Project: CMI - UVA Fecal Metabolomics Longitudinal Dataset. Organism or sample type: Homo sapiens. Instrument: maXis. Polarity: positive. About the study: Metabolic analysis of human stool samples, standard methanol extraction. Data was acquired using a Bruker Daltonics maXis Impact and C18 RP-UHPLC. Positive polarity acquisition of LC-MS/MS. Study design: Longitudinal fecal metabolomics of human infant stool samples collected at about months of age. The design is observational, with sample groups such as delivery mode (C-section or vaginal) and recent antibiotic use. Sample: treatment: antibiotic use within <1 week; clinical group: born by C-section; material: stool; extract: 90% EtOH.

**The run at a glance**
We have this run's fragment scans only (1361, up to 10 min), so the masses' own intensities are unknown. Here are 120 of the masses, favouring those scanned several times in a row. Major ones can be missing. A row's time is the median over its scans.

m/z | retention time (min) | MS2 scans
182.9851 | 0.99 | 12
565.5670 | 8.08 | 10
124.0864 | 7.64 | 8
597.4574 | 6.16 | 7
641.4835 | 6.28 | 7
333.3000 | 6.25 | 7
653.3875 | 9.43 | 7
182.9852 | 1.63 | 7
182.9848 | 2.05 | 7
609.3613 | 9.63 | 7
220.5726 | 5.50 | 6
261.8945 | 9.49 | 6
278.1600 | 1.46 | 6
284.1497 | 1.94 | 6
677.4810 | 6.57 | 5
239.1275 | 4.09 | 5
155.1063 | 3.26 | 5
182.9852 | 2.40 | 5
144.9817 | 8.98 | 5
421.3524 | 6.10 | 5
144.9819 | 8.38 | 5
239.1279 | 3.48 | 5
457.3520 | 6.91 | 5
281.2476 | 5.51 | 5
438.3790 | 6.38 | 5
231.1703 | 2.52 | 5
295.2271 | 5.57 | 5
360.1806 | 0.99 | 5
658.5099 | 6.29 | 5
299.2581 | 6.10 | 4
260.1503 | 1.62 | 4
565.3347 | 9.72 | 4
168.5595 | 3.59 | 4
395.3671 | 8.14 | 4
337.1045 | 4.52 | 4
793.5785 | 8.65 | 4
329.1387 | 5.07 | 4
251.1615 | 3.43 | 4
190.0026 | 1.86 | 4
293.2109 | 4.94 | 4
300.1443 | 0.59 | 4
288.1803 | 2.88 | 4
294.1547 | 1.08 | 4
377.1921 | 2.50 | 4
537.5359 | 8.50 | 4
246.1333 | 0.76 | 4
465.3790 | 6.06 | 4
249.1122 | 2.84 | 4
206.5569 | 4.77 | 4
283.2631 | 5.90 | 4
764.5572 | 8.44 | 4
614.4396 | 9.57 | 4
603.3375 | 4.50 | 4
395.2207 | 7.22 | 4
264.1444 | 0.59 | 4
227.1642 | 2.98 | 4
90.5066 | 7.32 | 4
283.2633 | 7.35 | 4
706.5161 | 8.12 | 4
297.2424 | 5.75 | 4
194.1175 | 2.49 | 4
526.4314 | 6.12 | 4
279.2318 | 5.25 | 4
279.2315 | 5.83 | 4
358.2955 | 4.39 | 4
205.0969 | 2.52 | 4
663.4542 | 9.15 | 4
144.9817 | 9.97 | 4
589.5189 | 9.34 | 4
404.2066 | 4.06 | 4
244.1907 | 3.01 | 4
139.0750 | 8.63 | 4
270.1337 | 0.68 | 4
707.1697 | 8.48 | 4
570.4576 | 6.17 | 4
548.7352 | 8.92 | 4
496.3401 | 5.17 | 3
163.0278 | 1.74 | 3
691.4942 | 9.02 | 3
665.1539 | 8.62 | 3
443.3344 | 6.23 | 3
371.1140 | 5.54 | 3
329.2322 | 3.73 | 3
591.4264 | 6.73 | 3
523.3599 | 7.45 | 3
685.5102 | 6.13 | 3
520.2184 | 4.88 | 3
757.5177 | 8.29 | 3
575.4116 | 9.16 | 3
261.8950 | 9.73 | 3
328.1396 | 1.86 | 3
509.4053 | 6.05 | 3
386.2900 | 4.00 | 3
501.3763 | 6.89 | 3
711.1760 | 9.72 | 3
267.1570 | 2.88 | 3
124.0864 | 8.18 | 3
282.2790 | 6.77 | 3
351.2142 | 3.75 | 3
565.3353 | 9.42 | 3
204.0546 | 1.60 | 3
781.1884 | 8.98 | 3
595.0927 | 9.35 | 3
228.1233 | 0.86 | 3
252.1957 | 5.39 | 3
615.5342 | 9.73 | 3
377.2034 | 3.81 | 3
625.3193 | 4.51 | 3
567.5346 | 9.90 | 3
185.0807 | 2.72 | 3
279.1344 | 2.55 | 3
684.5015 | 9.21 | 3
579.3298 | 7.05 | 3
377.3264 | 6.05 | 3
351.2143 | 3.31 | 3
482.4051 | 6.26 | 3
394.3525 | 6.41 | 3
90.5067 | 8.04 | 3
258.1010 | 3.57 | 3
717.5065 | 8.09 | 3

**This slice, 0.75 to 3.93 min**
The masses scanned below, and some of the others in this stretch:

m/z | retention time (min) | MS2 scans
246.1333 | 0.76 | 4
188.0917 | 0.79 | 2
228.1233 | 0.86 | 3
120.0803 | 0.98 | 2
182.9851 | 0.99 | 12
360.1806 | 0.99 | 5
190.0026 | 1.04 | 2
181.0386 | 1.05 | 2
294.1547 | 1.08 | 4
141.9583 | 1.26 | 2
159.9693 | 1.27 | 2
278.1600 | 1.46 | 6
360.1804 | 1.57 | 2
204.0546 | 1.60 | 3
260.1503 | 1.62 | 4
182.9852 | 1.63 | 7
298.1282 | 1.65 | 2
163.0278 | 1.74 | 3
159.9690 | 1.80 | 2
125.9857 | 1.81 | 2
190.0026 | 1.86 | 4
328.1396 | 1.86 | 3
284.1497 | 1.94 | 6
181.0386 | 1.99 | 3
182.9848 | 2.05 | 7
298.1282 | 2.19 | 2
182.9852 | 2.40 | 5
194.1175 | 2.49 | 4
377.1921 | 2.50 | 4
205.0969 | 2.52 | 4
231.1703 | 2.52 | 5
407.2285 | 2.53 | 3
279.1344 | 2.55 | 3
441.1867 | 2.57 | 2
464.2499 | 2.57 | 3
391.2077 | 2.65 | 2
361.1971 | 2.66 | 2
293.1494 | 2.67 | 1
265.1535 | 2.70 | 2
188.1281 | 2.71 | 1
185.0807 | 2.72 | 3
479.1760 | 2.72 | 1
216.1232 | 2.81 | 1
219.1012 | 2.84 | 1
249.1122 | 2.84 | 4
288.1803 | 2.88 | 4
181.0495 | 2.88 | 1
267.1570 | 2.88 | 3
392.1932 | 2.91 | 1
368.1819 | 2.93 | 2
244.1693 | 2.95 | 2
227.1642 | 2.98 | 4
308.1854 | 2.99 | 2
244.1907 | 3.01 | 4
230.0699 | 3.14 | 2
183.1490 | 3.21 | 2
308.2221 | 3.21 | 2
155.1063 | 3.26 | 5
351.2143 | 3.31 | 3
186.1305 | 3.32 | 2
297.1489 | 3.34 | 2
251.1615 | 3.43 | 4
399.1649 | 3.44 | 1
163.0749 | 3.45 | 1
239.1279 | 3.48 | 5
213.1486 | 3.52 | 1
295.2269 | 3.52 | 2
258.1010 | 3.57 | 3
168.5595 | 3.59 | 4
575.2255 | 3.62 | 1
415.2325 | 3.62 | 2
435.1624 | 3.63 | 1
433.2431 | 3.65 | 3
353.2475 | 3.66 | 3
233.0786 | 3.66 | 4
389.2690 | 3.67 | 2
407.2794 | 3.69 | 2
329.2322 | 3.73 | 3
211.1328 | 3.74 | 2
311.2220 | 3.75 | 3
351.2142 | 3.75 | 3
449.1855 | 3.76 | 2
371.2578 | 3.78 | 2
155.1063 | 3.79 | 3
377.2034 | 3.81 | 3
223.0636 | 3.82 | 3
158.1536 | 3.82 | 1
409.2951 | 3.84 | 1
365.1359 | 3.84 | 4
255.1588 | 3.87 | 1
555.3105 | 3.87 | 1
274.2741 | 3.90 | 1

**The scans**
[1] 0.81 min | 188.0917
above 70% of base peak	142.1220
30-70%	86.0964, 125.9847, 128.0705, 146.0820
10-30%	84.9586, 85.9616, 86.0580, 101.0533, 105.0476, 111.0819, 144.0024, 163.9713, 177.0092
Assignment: Tentative composition C8H14NO4+. Much of the strong signal is not assigned to this ion.

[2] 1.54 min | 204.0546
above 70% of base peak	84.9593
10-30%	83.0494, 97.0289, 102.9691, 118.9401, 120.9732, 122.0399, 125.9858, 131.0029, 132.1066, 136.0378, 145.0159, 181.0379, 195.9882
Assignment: By mass alone: 83.0494 C5H7O+. No confident formula. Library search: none.

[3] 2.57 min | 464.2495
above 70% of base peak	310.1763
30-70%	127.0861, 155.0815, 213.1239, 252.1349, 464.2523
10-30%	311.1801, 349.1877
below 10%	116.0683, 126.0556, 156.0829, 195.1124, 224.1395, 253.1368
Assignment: [M+H]+ of C22H33N5O6; probably NCC(=O)N1CCCC1C(=O)N1CCCC1C(=O)N1CCCC1C(=O)N1CCCC1C(=O)O or a near isomer. Estimated probability 0.72. Likely class: Polypeptides.
Peak formulas, by exact mass:
- 464.2523: C22H34N5O6+ (precursor)
- 349.1877: C19H27NO5+•
- 310.1763: C15H24N3O4+
- 252.1349: C14H20O4+•
- 224.1395: C11H18N3O2+
- 213.1239: C10H17N2O3+
- 195.1124: C10H15N2O2+
- 155.0815: C7H11N2O2+
- 127.0861: C6H11N2O+
- 126.0556: C6H8NO2+

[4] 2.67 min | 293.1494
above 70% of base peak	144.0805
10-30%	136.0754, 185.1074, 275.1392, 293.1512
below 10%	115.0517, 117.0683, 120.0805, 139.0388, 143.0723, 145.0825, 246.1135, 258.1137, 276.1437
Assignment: Ion C15H21N2O4+, likely [M+H]+ of C15H20N2O4; structure open. Estimated probability 0.86.
Peak formulas, by exact mass:
- 293.1512: C15H21N2O4+ (precursor)
- 275.1392: C15H19N2O3+ (H2O lost)
- 185.1074: C12H13N2+
- 144.0805: C10H10N+
- 136.0754: C8H10NO+

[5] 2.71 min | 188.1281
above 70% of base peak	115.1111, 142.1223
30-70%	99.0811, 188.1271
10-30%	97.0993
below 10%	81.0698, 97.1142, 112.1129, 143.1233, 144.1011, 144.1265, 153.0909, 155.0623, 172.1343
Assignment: Ion C9H18NO3+, likely [M+H]+ of C9H17NO3; structure open. This scan alone may not settle the call. Estimated probability 0.87.
Peak formulas, by exact mass:
- 188.1271: C9H18NO3+ (precursor)
- 153.0909: C9H13O2+ (H2O + NH3 lost)
- 144.1011: C7H14NO2+ (C2H4O lost)
- 142.1223: C8H16NO+ (CH2O2 lost)
- 115.1111: C7H15O+ (C2H3NO2 lost)
- 99.0811: C6H11O+ (C3H7NO2 lost)
- 81.0698: C6H9+

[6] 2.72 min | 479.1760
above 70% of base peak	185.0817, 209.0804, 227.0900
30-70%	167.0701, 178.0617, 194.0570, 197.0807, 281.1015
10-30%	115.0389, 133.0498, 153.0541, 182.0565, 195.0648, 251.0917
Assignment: Composition C20H31O13+; not identified further. Estimated probability 1.00.
Peak formulas, by exact mass:
- 281.1015: C14H17O6+
- 251.0917: C13H15O5+
- 227.0900: C11H15O5+
- 209.0804: C11H13O4+
- 197.0807: C10H13O4+
- 195.0648: C10H11O4+
- 194.0570: C10H10O4+•
- 182.0565: C9H10O4+•
- 178.0617: C10H10O3+•
- 167.0701: C9H11O3+
- 153.0541: C8H9O3+
- 133.0498: C5H9O4+
- 115.0389: C5H7O3+

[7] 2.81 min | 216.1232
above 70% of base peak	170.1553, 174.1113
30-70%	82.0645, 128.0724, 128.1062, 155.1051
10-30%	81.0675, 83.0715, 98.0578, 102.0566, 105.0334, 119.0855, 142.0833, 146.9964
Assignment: Tentative composition C10H18NO4+. Much of the strong signal is not assigned to this ion.

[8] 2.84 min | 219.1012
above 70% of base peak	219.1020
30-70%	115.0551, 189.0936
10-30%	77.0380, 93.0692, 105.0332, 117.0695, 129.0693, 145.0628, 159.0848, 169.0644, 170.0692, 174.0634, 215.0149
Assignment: Composition C13H15O3+; not identified further. This scan alone may not settle the call.

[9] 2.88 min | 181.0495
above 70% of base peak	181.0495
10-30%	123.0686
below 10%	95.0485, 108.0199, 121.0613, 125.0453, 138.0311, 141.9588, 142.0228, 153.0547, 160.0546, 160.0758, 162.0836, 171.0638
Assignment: Tentative composition C9H9O4+.

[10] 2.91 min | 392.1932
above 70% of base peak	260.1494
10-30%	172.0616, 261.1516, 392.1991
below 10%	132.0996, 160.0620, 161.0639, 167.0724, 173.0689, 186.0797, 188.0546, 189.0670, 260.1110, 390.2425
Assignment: Ion C18H26N5O5+, likely [M+H]+ of C18H25N5O5; structure open. Estimated probability 0.88. Likely class: Purine nucleosides. This scan alone may not settle the call.
Structure candidates for C18H25N5O5 [M+H]+, most likely first:
- CCCCCC(O)c1cnc2c3ncn(C4OC(CO)C(O)C4O)c3ncn12 (in silico): 16%
- CCCCCC(O)C#Cc1nc(N)c2ncn(C3OC(CO)C(O)C3O)c2n1: 9%
- other: 75%
Peak formulas, by exact mass:
- 260.1494: C13H18N5O+
- 188.0546: C7H10NO5+
- 172.0616: C8H6N5+
- 160.0620: C7H6N5+

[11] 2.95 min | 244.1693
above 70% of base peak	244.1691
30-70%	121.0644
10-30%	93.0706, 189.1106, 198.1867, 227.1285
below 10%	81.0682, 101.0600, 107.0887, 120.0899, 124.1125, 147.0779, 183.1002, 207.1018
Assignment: Composition C16H22NO+; not identified further. This scan alone may not settle the call.

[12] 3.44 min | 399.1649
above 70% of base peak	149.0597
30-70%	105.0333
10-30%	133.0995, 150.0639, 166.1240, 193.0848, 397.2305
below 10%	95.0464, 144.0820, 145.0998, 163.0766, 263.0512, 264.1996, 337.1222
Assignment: Tentative composition C19H27O9+. Another ion of the same compound would help confirm this. Estimated probability 0.54.
Peak formulas, by exact mass:
- 193.0848: C11H13O3+
- 149.0597: C9H9O2+
- 105.0333: C7H5O+

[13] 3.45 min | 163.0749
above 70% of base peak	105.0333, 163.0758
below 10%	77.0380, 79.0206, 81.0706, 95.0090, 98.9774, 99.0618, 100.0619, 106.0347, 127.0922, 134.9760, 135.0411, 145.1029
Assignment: Ion C10H11O2+, likely [M+H]+ of C10H10O2; structure open. This scan alone may not settle the call. Estimated probability 0.91.
Structure candidates, most likely first:
- CC(C)C(=O)c1ccc(O)c(O)c1 as [M+H-H2O]+: 12%
- Benzoylacetone, CC(=O)CC(=O)c1ccccc1 as [M+H]+: 8%
- Allyl benzoate, C=CCOC(=O)c1ccccc1 as [M+H]+: 6%
- other: 74%
Peak formulas, by exact mass:
- 163.0758: C10H11O2+ (precursor)
- 105.0333: C7H5O+ (C3H6O lost)
- 77.0380: C6H5+ (C4H6O2 lost)

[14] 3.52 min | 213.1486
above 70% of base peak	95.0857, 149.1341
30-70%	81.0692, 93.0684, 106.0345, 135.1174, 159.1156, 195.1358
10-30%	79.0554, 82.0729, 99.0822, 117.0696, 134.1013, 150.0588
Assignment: Composition C12H21O3+; not identified further. Much of the strong signal is not assigned to this ion.

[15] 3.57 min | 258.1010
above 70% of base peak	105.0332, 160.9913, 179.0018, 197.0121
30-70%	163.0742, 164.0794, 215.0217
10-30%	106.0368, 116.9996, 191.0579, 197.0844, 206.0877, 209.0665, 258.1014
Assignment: Reads as calcium adduct ion (CaC10H20NO4+). Estimated probability 0.52.

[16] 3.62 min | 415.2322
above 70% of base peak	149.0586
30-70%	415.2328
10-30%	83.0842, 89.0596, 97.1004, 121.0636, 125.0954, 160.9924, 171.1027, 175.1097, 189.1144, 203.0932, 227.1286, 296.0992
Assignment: Tentative composition C21H35O8+. This scan alone may not settle the call. Estimated probability 0.77.
Peak formulas, by exact mass:
- 415.2328: C21H35O8+ (precursor)
- 149.0586: C9H9O2+
- 125.0954: C8H13O+
- 121.0636: C8H9O+
- 97.1004: C7H13+
- 89.0596: C4H9O2+

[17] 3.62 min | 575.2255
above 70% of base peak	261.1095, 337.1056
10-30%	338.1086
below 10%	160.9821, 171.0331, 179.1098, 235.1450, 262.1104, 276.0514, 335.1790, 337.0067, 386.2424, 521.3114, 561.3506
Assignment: Tentative composition C31H36NaO9+. Estimated probability 0.60.
Peak formulas, by exact mass:
- 337.1056: C20H17O5+
- 335.1790: C26H23+
- 261.1095: C13H18NaO4+

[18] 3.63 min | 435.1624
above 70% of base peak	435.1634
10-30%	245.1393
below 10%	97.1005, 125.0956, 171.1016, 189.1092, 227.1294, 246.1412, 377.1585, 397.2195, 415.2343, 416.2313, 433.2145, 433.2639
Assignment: By mass alone: 171.1016 C9H15O3+, 125.0956 C8H13O+. No confident formula. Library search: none.

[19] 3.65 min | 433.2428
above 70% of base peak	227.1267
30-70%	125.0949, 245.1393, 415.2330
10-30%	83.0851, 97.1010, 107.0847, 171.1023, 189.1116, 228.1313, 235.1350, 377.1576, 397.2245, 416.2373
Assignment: Tentative composition C21H37O9+. Another ion of the same compound would help confirm this. Estimated probability 0.55.
Peak formulas, by exact mass:
- 415.2330: C21H35O8+ (H2O lost)
- 227.1267: C12H19O4+
- 189.1116: C9H17O4+
- 125.0949: C8H13O+
- 107.0847: C8H11+
- 97.1010: C7H13+
- 83.0851: C6H11+

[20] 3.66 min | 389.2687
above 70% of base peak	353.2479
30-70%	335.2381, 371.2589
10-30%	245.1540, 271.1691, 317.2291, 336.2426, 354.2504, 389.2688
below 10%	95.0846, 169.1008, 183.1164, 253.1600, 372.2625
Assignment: Composition C24H37O4+; not identified further.

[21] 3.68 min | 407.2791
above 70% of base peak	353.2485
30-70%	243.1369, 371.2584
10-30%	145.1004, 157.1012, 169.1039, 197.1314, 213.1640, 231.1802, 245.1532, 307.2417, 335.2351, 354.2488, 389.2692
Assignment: Tentatively 3-alpha-7-beta-12-keto, CC(CCC(=O)O)C1CCC2C3C(O)CC4CC(O)CCC4(C)C3CC(=O)C12C (C24H38O5, [M+H]+).

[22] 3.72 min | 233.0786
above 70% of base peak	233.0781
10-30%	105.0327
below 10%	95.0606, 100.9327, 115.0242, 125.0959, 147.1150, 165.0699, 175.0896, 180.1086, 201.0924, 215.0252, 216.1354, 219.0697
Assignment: Tentative composition C11H14NaO4+. This scan alone may not settle the call.

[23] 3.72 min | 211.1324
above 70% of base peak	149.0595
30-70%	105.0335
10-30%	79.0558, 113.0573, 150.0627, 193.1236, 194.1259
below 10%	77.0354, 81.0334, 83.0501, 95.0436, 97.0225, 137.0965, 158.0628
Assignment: Ion C12H19O3+, likely [M+H]+ of C12H18O3; structure open. This scan alone may not settle the call. Estimated probability 0.75.
Structure candidates for C12H18O3 [M+H]+, most likely first:
- Jasmonic acid, CCC=CCC1C(=O)CCC1CC(=O)O: 9%
- Polisin B, CC1=CCC(C2(C)CCC(=O)O2)CC1O: 5%
- other: 86%
Peak formulas, by exact mass:
- 149.0595: C9H9O2+
- 137.0965: C9H13O+ (C3H6O2 lost)
- 105.0335: C7H5O+
- 81.0334: C5H5O+

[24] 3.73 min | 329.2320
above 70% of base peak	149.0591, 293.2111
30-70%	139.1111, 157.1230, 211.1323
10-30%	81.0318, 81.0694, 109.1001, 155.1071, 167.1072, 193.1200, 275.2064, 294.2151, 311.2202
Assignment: Composition C18H33O5+; not identified further. This scan alone may not settle the call. Estimated probability 0.97.
Peak formulas, by exact mass:
- 311.2202: C18H31O4+ (H2O lost)
- 293.2111: C18H29O3+ (2 H2O lost)
- 211.1323: C12H19O3+
- 167.1072: C10H15O2+
- 157.1230: C9H17O2+
- 155.1071: C9H15O2+
- 149.0591: C9H9O2+
- 139.1111: C9H15O+
- 109.1001: C8H13+
- 81.0694: C6H9+

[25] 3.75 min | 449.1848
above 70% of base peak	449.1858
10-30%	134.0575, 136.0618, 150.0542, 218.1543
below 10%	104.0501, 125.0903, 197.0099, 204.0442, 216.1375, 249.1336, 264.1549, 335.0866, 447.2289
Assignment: Ion C21H29N4O5S+, likely [M+H]+ of C21H28N4O5S; structure open. This scan alone may not settle the call. Estimated probability 0.75.
Peak formulas, by exact mass:
- 449.1858: C21H29N4O5S+ (precursor)
- 264.1549: C10H22N3O5+
- 249.1336: C12H17N4O2+
- 218.1543: C14H20NO+
- 216.1375: C14H18NO+
- 150.0542: C8H8NO2+
- 104.0501: C7H6N+

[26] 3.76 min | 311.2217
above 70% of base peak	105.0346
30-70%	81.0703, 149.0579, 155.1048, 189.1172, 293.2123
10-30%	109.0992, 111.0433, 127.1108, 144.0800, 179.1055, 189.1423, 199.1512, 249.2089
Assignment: Tentative composition C18H31O4+. Much of the strong signal is not assigned to this ion.

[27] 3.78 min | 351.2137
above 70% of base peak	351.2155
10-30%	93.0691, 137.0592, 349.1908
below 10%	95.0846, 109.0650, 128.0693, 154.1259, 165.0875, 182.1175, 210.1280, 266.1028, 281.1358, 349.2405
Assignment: Tentative composition C18H32NaO5+. Another ion of the same compound would help confirm this.

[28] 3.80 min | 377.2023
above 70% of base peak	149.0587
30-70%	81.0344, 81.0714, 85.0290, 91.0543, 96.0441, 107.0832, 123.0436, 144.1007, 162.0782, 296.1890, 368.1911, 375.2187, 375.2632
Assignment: By mass alone: 123.0436 C7H7O2+, 96.0441 C5H6NO+, 91.0543 C7H7+. Often a marker: 91.0543 (benzyl or tropylium); isomers are possible. No confident formula. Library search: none.

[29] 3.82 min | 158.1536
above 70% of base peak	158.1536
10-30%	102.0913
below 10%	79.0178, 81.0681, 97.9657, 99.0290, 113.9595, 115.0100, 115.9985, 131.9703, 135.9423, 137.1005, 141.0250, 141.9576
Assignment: Composition C9H20NO+; not identified further. This scan alone may not settle the call.

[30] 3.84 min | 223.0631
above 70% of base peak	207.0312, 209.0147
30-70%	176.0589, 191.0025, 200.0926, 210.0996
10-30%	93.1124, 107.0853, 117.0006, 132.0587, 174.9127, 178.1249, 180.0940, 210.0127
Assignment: By mass alone: 107.0853 C8H11+. No confident formula. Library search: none.

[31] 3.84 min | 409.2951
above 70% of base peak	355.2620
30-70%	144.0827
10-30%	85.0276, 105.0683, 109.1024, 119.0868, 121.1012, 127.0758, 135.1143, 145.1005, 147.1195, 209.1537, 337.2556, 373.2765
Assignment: Tentative composition C24H41O5+.

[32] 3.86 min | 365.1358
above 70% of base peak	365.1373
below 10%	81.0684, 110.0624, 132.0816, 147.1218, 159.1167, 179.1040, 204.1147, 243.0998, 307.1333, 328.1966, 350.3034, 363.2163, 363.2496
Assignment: Tentative composition C20H22NaO5+. This scan alone may not settle the call.

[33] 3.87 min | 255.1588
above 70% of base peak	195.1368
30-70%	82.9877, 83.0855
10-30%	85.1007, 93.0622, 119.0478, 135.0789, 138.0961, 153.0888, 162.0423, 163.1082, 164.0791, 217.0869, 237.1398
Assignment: Tentative composition C14H23O4+. This scan alone may not settle the call. Much of the strong signal is not assigned to this ion.

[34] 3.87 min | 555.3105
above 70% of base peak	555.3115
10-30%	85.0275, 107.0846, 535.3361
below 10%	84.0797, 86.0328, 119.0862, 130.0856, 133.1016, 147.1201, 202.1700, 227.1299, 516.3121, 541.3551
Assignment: By mass alone: 130.0856 C6H12NO2+. No confident formula. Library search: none.

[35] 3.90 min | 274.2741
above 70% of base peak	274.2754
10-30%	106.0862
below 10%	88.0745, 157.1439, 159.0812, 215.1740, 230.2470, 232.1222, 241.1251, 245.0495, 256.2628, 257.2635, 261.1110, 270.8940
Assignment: Neutral losses: H2O to 256.2628. By mass alone: 106.0862 C4H12NO2+. No confident formula. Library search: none.

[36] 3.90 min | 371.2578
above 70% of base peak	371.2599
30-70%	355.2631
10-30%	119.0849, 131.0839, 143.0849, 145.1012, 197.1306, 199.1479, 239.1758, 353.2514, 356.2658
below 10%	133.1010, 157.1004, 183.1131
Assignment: By mass alone: 145.1012 C11H13+, 143.0849 C11H11+, 133.1010 C10H13+, 119.0849 C9H11+. No confident formula. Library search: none.

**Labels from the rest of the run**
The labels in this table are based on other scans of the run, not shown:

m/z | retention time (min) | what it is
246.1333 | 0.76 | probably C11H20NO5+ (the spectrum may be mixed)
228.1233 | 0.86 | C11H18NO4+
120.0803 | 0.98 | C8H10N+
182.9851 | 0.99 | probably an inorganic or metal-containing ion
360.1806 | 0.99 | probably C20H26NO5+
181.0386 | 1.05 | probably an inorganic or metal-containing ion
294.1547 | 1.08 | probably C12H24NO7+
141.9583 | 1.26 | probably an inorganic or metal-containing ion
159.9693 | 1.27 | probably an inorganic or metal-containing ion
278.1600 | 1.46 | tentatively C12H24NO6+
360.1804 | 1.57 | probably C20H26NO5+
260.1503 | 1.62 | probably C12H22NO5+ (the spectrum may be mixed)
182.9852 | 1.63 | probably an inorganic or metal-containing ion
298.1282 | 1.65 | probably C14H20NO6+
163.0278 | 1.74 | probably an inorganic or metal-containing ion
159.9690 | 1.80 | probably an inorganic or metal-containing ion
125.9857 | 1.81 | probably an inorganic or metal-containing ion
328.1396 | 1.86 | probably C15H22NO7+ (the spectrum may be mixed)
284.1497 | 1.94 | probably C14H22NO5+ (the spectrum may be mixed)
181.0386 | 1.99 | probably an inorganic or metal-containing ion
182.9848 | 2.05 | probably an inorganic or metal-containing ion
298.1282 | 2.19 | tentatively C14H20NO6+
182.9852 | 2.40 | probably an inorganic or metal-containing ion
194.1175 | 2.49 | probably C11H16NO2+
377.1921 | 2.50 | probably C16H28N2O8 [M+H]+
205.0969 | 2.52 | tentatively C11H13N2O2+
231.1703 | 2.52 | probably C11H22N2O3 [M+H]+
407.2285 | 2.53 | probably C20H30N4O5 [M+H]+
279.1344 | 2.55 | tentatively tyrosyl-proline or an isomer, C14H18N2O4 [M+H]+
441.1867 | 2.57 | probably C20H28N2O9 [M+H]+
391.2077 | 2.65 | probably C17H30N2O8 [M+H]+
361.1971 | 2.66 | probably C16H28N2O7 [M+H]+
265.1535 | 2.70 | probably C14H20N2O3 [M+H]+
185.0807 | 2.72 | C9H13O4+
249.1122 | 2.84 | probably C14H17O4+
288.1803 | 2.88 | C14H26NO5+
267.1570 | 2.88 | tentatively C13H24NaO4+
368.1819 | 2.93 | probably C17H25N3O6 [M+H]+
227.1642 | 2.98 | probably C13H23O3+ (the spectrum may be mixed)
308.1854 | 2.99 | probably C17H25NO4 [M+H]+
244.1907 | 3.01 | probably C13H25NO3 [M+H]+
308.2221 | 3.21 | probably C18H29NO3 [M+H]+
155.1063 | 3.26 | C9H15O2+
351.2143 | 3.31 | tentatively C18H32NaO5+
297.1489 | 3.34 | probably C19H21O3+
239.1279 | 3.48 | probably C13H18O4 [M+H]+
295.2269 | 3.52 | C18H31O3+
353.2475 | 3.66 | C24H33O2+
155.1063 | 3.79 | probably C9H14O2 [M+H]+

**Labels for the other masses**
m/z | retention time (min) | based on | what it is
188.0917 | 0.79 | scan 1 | tentatively C8H14NO4+ (the spectrum may be mixed)
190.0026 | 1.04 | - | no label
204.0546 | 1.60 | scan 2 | no label
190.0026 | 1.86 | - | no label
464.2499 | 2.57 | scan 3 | likely NCC(=O)N1CCCC1C(=O)N1CCCC1C(=O)N1CCCC1C(=O)N1CCCC1C(=O)O or an isomer, C22H33N5O6 [M+H]+
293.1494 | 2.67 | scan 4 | probably C15H20N2O4 [M+H]+
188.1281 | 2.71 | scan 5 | probably C9H17NO3 [M+H]+
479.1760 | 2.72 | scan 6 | C20H31O13+
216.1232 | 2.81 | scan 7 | tentatively C10H18NO4+ (the spectrum may be mixed)
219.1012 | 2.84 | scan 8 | probably C13H15O3+
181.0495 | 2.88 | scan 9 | tentatively C9H9O4+
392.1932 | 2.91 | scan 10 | probably C18H25N5O5 [M+H]+
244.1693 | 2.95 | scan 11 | probably C16H22NO+
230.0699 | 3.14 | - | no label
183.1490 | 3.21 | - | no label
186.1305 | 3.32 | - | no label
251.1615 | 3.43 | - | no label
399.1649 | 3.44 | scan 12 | tentatively C19H27O9+
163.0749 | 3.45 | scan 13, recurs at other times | probably C10H10O2 [M+H]+ (perhaps background, or a peak's tail)
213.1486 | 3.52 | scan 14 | probably C12H21O3+ (the spectrum may be mixed)
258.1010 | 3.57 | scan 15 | probably a calcium adduct ion
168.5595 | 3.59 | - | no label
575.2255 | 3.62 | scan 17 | tentatively C31H36NaO9+
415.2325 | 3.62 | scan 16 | tentatively C21H35O8+
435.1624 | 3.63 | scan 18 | no label
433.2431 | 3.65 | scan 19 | tentatively C21H37O9+
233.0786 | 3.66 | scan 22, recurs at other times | tentatively C11H14NaO4+ (perhaps background, or a peak's tail)
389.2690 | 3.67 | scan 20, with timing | probably [M+H-H2O]+ of the molecule that gives 407.2794 (tentatively 3-alpha-7-beta-12-keto)
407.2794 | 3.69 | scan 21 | tentatively 3-alpha-7-beta-12-keto, C24H38O5 [M+H]+
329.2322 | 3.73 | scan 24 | probably C18H33O5+
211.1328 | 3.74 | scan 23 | probably C12H18O3 [M+H]+
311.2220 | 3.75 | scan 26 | tentatively C18H31O4+ (the spectrum may be mixed)
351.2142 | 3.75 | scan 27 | tentatively C18H32NaO5+
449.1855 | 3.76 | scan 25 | probably C21H28N4O5S [M+H]+
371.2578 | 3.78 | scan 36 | no label
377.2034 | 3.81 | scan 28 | no label
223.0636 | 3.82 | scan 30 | no label
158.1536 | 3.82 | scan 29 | probably C9H20NO+
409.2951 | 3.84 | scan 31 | tentatively C24H41O5+
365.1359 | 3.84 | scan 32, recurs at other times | tentatively C20H22NaO5+ (perhaps background, or a peak's tail)
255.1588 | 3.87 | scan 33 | tentatively C14H23O4+ (the spectrum may be mixed)
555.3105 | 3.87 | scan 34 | no label
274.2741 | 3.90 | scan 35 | no label

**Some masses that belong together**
- At 3.69 min, 2 masses probably come from one molecule, tentatively 3-alpha-7-beta-12-keto (C24H38O5): 407.2794 [M+H]+ and 389.2690 [M+H-H2O]+.